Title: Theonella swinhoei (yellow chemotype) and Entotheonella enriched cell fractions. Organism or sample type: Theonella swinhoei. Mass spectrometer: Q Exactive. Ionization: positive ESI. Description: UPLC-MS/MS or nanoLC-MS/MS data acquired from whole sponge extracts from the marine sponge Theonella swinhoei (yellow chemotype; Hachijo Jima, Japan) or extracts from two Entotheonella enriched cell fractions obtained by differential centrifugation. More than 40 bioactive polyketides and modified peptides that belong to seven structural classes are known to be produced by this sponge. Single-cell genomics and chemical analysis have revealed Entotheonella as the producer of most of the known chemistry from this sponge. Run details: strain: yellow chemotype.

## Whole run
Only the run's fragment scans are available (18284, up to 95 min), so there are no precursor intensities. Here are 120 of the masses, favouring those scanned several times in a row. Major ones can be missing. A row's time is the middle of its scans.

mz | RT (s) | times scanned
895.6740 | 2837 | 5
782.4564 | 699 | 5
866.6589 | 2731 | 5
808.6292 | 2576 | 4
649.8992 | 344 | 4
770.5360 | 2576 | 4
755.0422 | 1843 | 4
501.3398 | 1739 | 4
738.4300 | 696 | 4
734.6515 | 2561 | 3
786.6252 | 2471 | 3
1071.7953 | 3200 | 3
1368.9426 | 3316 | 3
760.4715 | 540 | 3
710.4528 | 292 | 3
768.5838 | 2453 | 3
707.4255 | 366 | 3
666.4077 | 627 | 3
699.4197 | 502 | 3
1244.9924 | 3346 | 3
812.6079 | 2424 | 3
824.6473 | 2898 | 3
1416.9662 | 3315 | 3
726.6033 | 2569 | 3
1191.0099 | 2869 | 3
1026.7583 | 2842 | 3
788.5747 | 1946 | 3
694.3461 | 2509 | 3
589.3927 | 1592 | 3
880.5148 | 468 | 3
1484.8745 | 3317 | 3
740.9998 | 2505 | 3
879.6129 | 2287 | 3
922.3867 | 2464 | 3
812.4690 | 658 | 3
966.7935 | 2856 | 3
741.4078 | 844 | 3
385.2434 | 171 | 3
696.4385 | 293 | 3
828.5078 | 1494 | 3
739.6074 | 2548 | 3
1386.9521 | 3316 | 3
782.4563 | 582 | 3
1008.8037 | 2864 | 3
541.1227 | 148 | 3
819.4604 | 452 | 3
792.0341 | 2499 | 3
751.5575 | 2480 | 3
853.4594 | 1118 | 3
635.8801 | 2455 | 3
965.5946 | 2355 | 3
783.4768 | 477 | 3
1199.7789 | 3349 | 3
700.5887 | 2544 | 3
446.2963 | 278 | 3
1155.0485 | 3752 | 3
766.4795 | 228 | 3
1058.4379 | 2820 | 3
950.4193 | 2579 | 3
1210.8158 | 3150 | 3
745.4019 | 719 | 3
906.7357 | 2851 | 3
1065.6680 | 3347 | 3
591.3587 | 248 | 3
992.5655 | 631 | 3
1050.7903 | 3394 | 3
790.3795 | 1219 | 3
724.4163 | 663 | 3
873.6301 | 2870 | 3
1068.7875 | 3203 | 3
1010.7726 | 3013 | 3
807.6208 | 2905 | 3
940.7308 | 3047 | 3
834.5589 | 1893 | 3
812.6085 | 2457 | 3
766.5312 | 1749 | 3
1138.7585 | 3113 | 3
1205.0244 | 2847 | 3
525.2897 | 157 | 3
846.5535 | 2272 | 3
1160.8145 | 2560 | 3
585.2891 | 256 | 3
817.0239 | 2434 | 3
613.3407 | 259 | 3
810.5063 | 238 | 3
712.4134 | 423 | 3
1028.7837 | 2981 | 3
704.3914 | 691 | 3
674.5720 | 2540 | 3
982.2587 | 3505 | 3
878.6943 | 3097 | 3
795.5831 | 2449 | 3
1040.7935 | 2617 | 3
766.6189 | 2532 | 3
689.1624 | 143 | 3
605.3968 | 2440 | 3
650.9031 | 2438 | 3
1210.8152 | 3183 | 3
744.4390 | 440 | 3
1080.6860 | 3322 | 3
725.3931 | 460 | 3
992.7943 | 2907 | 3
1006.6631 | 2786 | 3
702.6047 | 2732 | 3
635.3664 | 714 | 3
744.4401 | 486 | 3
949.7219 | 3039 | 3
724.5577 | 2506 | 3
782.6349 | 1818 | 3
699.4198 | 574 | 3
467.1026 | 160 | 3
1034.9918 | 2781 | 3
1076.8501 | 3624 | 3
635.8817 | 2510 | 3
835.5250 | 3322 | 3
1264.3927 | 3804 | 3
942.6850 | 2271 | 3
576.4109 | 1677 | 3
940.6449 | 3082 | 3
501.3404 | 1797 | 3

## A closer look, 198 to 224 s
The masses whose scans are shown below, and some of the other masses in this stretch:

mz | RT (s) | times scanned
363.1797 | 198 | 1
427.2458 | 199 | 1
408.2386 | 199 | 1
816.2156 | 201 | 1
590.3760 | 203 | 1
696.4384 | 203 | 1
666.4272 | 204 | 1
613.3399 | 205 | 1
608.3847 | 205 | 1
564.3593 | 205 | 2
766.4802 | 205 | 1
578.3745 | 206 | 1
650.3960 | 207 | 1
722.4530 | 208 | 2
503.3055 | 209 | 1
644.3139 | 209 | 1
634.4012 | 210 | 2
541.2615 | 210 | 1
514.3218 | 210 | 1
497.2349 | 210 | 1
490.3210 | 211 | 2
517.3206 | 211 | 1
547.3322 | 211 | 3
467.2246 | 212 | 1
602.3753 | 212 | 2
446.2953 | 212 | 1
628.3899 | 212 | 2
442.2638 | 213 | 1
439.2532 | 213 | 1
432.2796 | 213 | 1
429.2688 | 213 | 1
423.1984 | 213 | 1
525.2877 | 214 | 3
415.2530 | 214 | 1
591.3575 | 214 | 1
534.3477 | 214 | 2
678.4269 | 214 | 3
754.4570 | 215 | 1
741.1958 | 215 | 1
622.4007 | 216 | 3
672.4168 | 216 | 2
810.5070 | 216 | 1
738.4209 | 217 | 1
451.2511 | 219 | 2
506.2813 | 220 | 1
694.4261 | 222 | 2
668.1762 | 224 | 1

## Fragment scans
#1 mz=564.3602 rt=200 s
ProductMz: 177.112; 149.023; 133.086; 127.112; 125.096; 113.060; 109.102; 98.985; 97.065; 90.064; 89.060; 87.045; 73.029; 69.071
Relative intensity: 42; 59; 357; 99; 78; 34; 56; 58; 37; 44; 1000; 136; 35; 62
Likely dodecaethylene glycol, OCCOCCOCCOCCOCCOCCOCCOCCOCCOCCOCCOCCO (C24H50O13, [M+NH4]+). (p = 0.79). Likely class: Organooxygen compounds. This scan alone may not settle the call.
Chance of each structure for C24H50O13 [M+NH4]+:
- dodecaethylene glycol, OCCOCCOCCOCCOCCOCCOCCOCCOCCOCCOCCOCCO (0.79)
- none of these (0.21)

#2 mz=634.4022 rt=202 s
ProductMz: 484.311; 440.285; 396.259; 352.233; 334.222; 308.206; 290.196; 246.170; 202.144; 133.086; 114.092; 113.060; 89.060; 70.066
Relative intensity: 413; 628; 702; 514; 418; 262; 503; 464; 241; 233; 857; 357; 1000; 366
Fragments: 114.092 C6H12NO+, 89.060 C4H9O2+. Best ion formula, uncertain: C28H60NO14+. (p = 0.67)

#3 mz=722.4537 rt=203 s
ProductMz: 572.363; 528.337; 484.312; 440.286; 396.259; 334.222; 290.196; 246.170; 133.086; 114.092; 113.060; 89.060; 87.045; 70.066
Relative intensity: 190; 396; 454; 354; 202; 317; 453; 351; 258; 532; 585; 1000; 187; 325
Best ion formula, uncertain: C32H68NO16+. (p = 0.56).
Chance of each structure for C32H67NO16 [M+H]+:
- OCCOCCOCCOCCOCCOCCOCCOCCNCCOCCOCCOCCOCCOCCOCCOCCO (0.11)
- OCCOCCOCCOCCOCCOCCN(CCOCCOCCOCCOCCO)CCOCCOCCOCCOCCO (in silico) (0.03)
- none of these (0.86)

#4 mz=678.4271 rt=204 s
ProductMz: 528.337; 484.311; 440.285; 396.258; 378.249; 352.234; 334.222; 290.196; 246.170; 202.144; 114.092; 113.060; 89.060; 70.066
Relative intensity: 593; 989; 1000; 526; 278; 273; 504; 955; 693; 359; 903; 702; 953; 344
Assigned product ions: 484.311 C22H46NO10+, 440.285 C20H42NO9+, 290.196 C14H28NO5+. Best ion formula, uncertain: C30H64NO15+. (p = 0.52).
Chance of each structure for C30H63NO15 [M+H]+:
- OCCOCCOCCOCCOCCN(CCOCCOCCOCCOCCO)CCOCCOCCOCCOCCO (in silico) (0.09)
- OCCOCCOCCOCCOCCOCCOCCNCCOCCOCCOCCOCCOCCOCCOCCO (0.04)
- none of these (0.87)

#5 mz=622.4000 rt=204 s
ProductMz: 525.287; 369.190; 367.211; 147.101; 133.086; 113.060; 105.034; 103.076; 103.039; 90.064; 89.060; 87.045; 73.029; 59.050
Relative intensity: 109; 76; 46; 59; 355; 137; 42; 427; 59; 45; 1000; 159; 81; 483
Tentatively COCCOCCOCCOCCOCCOCCOCCOCCOCCOCCOCCOCCOCCO (C27H56O14, [M+NH4]+). (p = 0.62).
Chance of each structure for C27H56O14 [M+NH4]+:
- COCCOCCOCCOCCOCCOCCOCCOCCOCCOCCOCCOCCOCCO (0.62)
- none of these (0.38)

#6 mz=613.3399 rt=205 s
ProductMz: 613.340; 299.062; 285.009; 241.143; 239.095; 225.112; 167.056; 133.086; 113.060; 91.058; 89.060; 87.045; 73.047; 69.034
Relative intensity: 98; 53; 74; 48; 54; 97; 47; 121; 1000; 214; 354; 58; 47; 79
C26H54O14, seen as [M+Na]+; assigned to HO-PEG13-OH, OCCOCCOCCOCCOCCOCCOCCOCCOCCOCCOCCOCCOCCO. (p = 0.90) Likely class: Organooxygen compounds. Another ion of the same compound would help confirm this.

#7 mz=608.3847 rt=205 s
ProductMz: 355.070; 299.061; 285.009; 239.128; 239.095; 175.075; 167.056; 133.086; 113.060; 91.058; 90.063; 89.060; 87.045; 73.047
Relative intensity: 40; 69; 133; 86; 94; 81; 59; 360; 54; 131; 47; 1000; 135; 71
Fragments: 239.128 C13H19O4+, 89.060 C4H9O2+, 87.045 C4H7O2+. C26H54O14, seen as [M+NH4]+; assigned to HO-PEG13-OH, OCCOCCOCCOCCOCCOCCOCCOCCOCCOCCOCCOCCOCCO. (p = 0.92).
Chance of each structure for C26H54O14 [M+NH4]+:
- HO-PEG13-OH, OCCOCCOCCOCCOCCOCCOCCOCCOCCOCCOCCOCCOCCO (0.92)
- none of these (0.08)

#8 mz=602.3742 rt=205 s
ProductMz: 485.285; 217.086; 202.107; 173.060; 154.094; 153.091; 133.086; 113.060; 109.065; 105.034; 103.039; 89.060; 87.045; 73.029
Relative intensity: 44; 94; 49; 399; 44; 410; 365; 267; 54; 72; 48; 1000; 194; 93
Small ions: 89.060 C4H9O2+, 87.045 C4H7O2+, 73.029 C3H5O2+.

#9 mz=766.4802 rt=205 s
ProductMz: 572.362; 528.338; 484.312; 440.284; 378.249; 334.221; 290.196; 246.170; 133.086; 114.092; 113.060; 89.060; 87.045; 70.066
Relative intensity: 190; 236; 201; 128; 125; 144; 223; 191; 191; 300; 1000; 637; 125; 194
Small ions: 89.060 C4H9O2+, 87.045 C4H7O2+, 70.066 C4H8N+.

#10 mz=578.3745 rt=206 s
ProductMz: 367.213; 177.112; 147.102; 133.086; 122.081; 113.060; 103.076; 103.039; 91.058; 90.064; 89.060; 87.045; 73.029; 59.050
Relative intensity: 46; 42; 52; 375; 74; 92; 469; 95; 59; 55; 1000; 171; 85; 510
Ion C25H56NO13+, likely [M+NH4]+ of C25H52O13; structure open. (p = 0.98). Likely class: Organooxygen compounds.
Chance of each structure for C25H52O13 [M+NH4]+:
- COCCOCCOCCOCCOCCOCCOCCOCCOCCOCCOCCOCCO (0.37)
- none of these (0.63)

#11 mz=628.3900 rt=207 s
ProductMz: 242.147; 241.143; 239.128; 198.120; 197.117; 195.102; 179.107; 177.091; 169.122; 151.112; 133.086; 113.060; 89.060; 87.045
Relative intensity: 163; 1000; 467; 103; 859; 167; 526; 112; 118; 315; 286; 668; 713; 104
Best ion formula, uncertain: C29H58NO13+. (p = 0.59)

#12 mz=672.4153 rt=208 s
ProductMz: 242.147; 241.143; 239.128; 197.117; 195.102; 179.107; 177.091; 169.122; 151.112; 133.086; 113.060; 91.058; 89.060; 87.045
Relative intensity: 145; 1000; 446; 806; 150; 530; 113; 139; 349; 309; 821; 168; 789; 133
Peaks explained: 241.143 C13H21O4+, 239.128 C13H19O4+, 197.117 C11H17O3+, 179.107 C11H15O2+, 113.060 C6H9O2+, 89.060 C4H9O2+. Best ion formula, uncertain: C31H62NO14+. (p = 0.61)

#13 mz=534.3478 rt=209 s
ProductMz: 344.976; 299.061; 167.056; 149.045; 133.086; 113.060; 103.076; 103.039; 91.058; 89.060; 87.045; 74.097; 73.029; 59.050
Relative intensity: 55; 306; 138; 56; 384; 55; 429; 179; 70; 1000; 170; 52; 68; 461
Assigned ions: 103.076 C5H11O2+, 103.039 C4H7O3+, 89.060 C4H9O2+, 59.050 C3H7O+. Tentatively COCCOCCOCCOCCOCCOCCOCCOCCOCCOCCOCCO (C23H48O12, [M+NH4]+). (p = 0.69). Likely class: Organooxygen compounds.
Chance of each structure for C23H48O12 [M+NH4]+:
- COCCOCCOCCOCCOCCOCCOCCOCCOCCOCCOCCO (0.69)
- none of these (0.31)

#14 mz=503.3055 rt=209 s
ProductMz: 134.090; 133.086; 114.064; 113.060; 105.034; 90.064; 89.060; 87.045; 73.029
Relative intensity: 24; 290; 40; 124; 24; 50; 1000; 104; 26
Formula C22H46O12, ion [M+H]+. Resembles undecaethylene glycol (OCCOCCOCCOCCOCCOCCOCCOCCOCCOCCOCCO) but not peak for peak; possibly an isomer. (Organooxygen compounds)

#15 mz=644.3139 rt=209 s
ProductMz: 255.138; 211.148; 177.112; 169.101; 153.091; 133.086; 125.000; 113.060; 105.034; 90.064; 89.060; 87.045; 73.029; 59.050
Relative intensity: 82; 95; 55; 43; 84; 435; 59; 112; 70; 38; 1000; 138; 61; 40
Small ions: 89.060 C4H9O2+, 87.045 C4H7O2+, 73.029 C3H5O2+.

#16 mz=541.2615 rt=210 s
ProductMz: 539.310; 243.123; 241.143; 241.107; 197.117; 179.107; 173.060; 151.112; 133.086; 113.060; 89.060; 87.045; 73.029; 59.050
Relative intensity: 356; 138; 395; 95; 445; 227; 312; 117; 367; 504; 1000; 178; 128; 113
Small ions: 89.060 C4H9O2+, 87.045 C4H7O2+, 73.029 C3H5O2+, 59.050 C3H7O+. Ranked ion formulas (unconfirmed): C27H41O11+ 0.09.

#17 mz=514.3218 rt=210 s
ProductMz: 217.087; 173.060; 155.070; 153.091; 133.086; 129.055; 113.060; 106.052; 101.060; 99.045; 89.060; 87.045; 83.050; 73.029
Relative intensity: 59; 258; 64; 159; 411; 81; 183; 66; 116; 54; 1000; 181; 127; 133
Best ion formula, uncertain: C23H48NO11+. Another ion of the same compound would help confirm this. (p = 0.83)

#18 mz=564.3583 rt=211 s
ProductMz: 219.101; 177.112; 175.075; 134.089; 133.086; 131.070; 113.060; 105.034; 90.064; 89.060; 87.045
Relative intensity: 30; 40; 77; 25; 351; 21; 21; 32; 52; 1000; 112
C24H50O13, [M+NH4]+: dodecaethylene glycol or an isomer (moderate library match). OCCOCCOCCOCCOCCOCCOCCOCCOCCOCCOCCOCCO

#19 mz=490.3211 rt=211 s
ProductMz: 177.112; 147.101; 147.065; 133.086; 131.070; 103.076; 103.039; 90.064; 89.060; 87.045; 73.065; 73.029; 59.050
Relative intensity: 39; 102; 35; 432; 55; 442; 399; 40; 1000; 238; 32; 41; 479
Likely COCCOCCOCCOCCOCCOCCOCCOCCOCCOCCO (C21H44O11, [M+NH4]+). (p = 0.71).
Chance of each structure for C21H44O11 [M+NH4]+:
- COCCOCCOCCOCCOCCOCCOCCOCCOCCOCCO (0.71)
- none of these (0.29)

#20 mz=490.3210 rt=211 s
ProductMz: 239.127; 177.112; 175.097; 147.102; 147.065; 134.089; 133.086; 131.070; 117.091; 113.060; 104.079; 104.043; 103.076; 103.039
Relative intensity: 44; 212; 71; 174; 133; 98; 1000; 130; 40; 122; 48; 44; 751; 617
Best ion formula, uncertain: C21H48NO11+. Another ion of the same compound would help confirm this. (p = 0.51)

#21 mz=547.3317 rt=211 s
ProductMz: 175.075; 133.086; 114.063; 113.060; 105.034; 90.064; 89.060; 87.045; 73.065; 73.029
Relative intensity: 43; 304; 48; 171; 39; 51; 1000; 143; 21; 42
Likely dodecaethylene glycol, OCCOCCOCCOCCOCCOCCOCCOCCOCCOCCOCCOCCO (C24H50O13, [M+H]+). (p = 0.74). Likely class: Organooxygen compounds. This scan alone may not settle the call.
Chance of each structure for C24H50O13 [M+H]+:
- dodecaethylene glycol, OCCOCCOCCOCCOCCOCCOCCOCCOCCOCCOCCOCCO (0.74)
- none of these (0.26)

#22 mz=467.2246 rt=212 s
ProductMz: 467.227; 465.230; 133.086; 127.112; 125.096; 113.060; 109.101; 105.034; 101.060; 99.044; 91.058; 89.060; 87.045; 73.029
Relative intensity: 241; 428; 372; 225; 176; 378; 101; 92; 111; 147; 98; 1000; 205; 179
Ion C19H40KO10+, likely [M+K]+ of C19H40O10; structure open. (p = 0.85) Likely class: Organooxygen compounds. Another ion of the same compound would help confirm this.

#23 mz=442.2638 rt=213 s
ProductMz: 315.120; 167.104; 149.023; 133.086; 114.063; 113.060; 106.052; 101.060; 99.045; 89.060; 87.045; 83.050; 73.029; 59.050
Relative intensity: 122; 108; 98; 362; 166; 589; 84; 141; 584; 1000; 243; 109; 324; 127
Small ions: 89.060 C4H9O2+, 87.045 C4H7O2+, 73.029 C3H5O2+, 59.050 C3H7O+.

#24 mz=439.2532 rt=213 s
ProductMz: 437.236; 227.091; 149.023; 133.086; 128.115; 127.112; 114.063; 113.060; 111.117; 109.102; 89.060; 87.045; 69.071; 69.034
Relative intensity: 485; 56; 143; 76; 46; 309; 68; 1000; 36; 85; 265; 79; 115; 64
Assigned ions: 127.112 C8H15O+, 113.060 C6H9O2+, 89.060 C4H9O2+, 69.071 C5H9+. Tentatively C=C(C)C(=O)OCCOCCOCCOCCOCCOCCOCCOCCO or a related isomer (C20H38O10, [M+H]+). (p = 0.50).
Chance of each structure for C20H38O10 [M+H]+:
- C=C(C)C(=O)OCCOCCOCCOCCOCCOCCOCCOCCO (0.37)
- none of these (0.63)

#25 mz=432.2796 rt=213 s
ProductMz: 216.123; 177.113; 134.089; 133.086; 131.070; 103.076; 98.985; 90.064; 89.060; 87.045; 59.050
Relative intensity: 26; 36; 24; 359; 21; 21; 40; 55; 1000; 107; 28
[M+NH4]+ of C18H38O10; probably Nonaethylene glycol, OCCOCCOCCOCCOCCOCCOCCOCCOCCO or a near isomer. (p = 0.86). Likely class: Organooxygen compounds.
Chance of each structure for C18H38O10 [M+NH4]+:
- Nonaethylene glycol, OCCOCCOCCOCCOCCOCCOCCOCCOCCO (0.43)
- none of these (0.57)

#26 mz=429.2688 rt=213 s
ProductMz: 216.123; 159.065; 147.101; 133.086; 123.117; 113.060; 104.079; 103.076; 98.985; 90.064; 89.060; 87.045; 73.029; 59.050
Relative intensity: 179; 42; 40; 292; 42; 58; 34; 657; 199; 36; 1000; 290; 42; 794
Elutes with scan 22, and together they fit one molecule, C19H40O10, as [M+K]+ there and [M+H]+ here. Fragments: 103.076 C5H11O2+, 89.060 C4H9O2+, 59.050 C3H7O+. Tentatively nonaethylene glycol monomethyl ether, COCCOCCOCCOCCOCCOCCOCCOCCOCCO (C19H40O10, [M+H]+). (p = 0.52). Likely class: Organooxygen compounds.
Chance of each structure for C19H40O10 [M+H]+:
- nonaethylene glycol monomethyl ether, COCCOCCOCCOCCOCCOCCOCCOCCOCCO (0.52)
- none of these (0.48)

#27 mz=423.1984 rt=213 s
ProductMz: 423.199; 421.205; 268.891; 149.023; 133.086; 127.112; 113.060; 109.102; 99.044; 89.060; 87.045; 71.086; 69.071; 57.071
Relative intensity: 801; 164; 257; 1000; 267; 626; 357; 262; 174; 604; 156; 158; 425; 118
Small ions: 89.060 C4H9O2+, 87.045 C4H7O2+, 71.086 C5H11+, 69.071 C5H9+, 57.071 C4H9+. Ranked ion formulas (unconfirmed): C22H31O8+ 0.08.

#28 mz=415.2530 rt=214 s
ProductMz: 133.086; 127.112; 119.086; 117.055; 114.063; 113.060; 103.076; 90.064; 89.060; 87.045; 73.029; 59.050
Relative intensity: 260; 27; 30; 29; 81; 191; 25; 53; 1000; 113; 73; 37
Fragments: 113.060 C6H9O2+, 89.060 C4H9O2+, 87.045 C4H7O2+. Best ion formula, uncertain: C18H39O10+. (p = 0.53).
Chance of each structure for C18H38O10 [M+H]+:
- Nonaethylene glycol, OCCOCCOCCOCCOCCOCCOCCOCCOCCO (0.27)
- none of these (0.73)

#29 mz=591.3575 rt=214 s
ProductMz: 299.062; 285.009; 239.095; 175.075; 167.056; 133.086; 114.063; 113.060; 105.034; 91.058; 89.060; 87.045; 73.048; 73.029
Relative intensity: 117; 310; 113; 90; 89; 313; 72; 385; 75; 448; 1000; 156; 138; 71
Assigned ions: 113.060 C6H9O2+, 89.060 C4H9O2+. Best ion formula, uncertain: C26H55O14+. (p = 0.65).
Chance of each structure for C26H54O14 [M+H]+:
- HO-PEG13-OH, OCCOCCOCCOCCOCCOCCOCCOCCOCCOCCOCCOCCOCCO (0.16)
- none of these (0.84)

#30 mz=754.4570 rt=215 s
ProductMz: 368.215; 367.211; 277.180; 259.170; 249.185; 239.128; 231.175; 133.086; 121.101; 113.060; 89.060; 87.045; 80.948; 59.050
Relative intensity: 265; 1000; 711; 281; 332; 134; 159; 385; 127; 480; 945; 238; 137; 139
Small ions: 89.060 C4H9O2+, 87.045 C4H7O2+, 59.050 C3H7O+. Ranked ion formulas (unconfirmed): C36H68NO15+ 0.19.

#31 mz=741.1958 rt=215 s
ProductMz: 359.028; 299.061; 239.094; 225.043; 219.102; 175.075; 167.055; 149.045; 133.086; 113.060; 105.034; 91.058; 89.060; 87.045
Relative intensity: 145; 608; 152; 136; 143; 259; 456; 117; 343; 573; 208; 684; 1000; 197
Small ions: 89.060 C4H9O2+, 87.045 C4H7O2+.

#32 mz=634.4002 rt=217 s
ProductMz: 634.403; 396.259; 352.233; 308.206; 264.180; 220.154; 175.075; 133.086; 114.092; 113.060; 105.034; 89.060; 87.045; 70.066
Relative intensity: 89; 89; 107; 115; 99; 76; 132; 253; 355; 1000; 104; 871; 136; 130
Assigned ions: 114.092 C6H12NO+, 113.060 C6H9O2+, 89.060 C4H9O2+. Best ion formula, uncertain: C28H60NO14+. (p = 0.65)

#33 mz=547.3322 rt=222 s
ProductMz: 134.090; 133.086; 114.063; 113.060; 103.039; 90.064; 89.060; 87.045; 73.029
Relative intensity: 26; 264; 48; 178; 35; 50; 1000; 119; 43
Likely dodecaethylene glycol, OCCOCCOCCOCCOCCOCCOCCOCCOCCOCCOCCOCCO (C24H50O13, [M+H]+). (p = 0.78). Likely class: Organooxygen compounds. This scan alone may not settle the call.
Chance of each structure for C24H50O13 [M+H]+:
- dodecaethylene glycol, OCCOCCOCCOCCOCCOCCOCCOCCOCCOCCOCCOCCO (0.78)
- none of these (0.22)

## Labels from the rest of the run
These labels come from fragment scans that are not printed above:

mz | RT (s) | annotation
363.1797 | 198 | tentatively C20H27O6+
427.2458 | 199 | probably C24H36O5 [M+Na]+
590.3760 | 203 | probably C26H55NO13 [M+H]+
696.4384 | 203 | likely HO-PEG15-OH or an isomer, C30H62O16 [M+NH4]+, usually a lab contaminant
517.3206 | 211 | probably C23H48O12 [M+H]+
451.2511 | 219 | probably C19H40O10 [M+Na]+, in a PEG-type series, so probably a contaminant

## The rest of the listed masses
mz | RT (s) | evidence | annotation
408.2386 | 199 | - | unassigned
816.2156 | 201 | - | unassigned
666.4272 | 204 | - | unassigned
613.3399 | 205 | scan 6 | likely HO-PEG13-OH, C26H54O14 [M+Na]+, usually a lab contaminant
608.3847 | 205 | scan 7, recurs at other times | HO-PEG13-OH, C26H54O14 [M+NH4]+, usually a lab contaminant (perhaps background, or a peak's tail)
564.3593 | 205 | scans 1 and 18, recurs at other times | likely dodecaethylene glycol, C24H50O13 [M+NH4]+, usually a lab contaminant (perhaps background, or a peak's tail)
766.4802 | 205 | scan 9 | unassigned
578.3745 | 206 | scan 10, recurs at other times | probably C25H52O13 [M+NH4]+ (perhaps background, or a peak's tail)
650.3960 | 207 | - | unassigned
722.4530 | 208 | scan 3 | tentatively C32H68NO16+, in a PEG-type series, so probably a contaminant
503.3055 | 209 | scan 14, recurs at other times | tentatively undecaethylene glycol or an isomer, C22H46O12 [M+H]+, usually a lab contaminant (perhaps background, or a peak's tail)
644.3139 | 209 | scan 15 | unassigned
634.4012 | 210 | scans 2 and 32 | tentatively C28H60NO14+, in a PEG-type series, so probably a contaminant
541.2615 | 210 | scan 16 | unassigned
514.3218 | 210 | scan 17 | tentatively C23H48NO11+
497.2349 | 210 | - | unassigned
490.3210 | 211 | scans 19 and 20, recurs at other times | likely COCCOCCOCCOCCOCCOCCOCCOCCOCCOCCO, C21H44O11 [M+NH4]+, usually a lab contaminant (perhaps background, or a peak's tail)
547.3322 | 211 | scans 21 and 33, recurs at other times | likely dodecaethylene glycol, C24H50O13 [M+H]+, usually a lab contaminant (perhaps background, or a peak's tail)
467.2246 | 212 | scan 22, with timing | probably [M+K]+ of the molecule that gives 429.2688 (tentatively nonaethylene glycol monomethyl ether), usually a lab contaminant
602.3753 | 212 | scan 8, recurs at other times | unassigned (perhaps background, or a peak's tail)
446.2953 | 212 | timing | probably [M+NH4]+ of the molecule that gives 429.2688 (tentatively nonaethylene glycol monomethyl ether), usually a lab contaminant
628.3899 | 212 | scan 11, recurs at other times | tentatively C29H58NO13+ (perhaps background, or a peak's tail)
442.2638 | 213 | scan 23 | unassigned
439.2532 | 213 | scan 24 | tentatively C=C(C)C(=O)OCCOCCOCCOCCOCCOCCOCCOCCO or an isomer, C20H38O10 [M+H]+, usually a lab contaminant
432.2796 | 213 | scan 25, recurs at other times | likely Nonaethylene glycol or an isomer, C18H38O10 [M+NH4]+, usually a lab contaminant (perhaps background, or a peak's tail)
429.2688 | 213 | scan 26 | tentatively nonaethylene glycol monomethyl ether, C19H40O10 [M+H]+, usually a lab contaminant
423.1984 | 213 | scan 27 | unassigned
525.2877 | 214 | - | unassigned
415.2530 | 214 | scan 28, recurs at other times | tentatively C18H39O10+ (perhaps background, or a peak's tail)
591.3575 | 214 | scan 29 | tentatively C26H55O14+
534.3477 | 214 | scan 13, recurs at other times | tentatively COCCOCCOCCOCCOCCOCCOCCOCCOCCOCCOCCO, C23H48O12 [M+NH4]+, usually a lab contaminant (perhaps background, or a peak's tail)
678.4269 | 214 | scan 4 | tentatively C30H64NO15+, in a PEG-type series, so probably a contaminant
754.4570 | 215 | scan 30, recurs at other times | unassigned (perhaps background, or a peak's tail)
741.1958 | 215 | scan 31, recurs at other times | unassigned (perhaps background, or a peak's tail)
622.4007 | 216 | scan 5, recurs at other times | tentatively COCCOCCOCCOCCOCCOCCOCCOCCOCCOCCOCCOCCOCCO, C27H56O14 [M+NH4]+, usually a lab contaminant (perhaps background, or a peak's tail)
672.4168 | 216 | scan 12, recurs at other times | tentatively C31H62NO14+ (perhaps background, or a peak's tail)
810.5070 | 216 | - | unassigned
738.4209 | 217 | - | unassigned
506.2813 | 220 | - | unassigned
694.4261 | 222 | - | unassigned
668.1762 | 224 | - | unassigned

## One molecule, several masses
- At 213 s, 3 masses probably come from one molecule, tentatively nonaethylene glycol monomethyl ether (C19H40O10), usually a lab contaminant: 429.2688 [M+H]+, 446.2953 [M+NH4]+ and 467.2246 [M+K]+.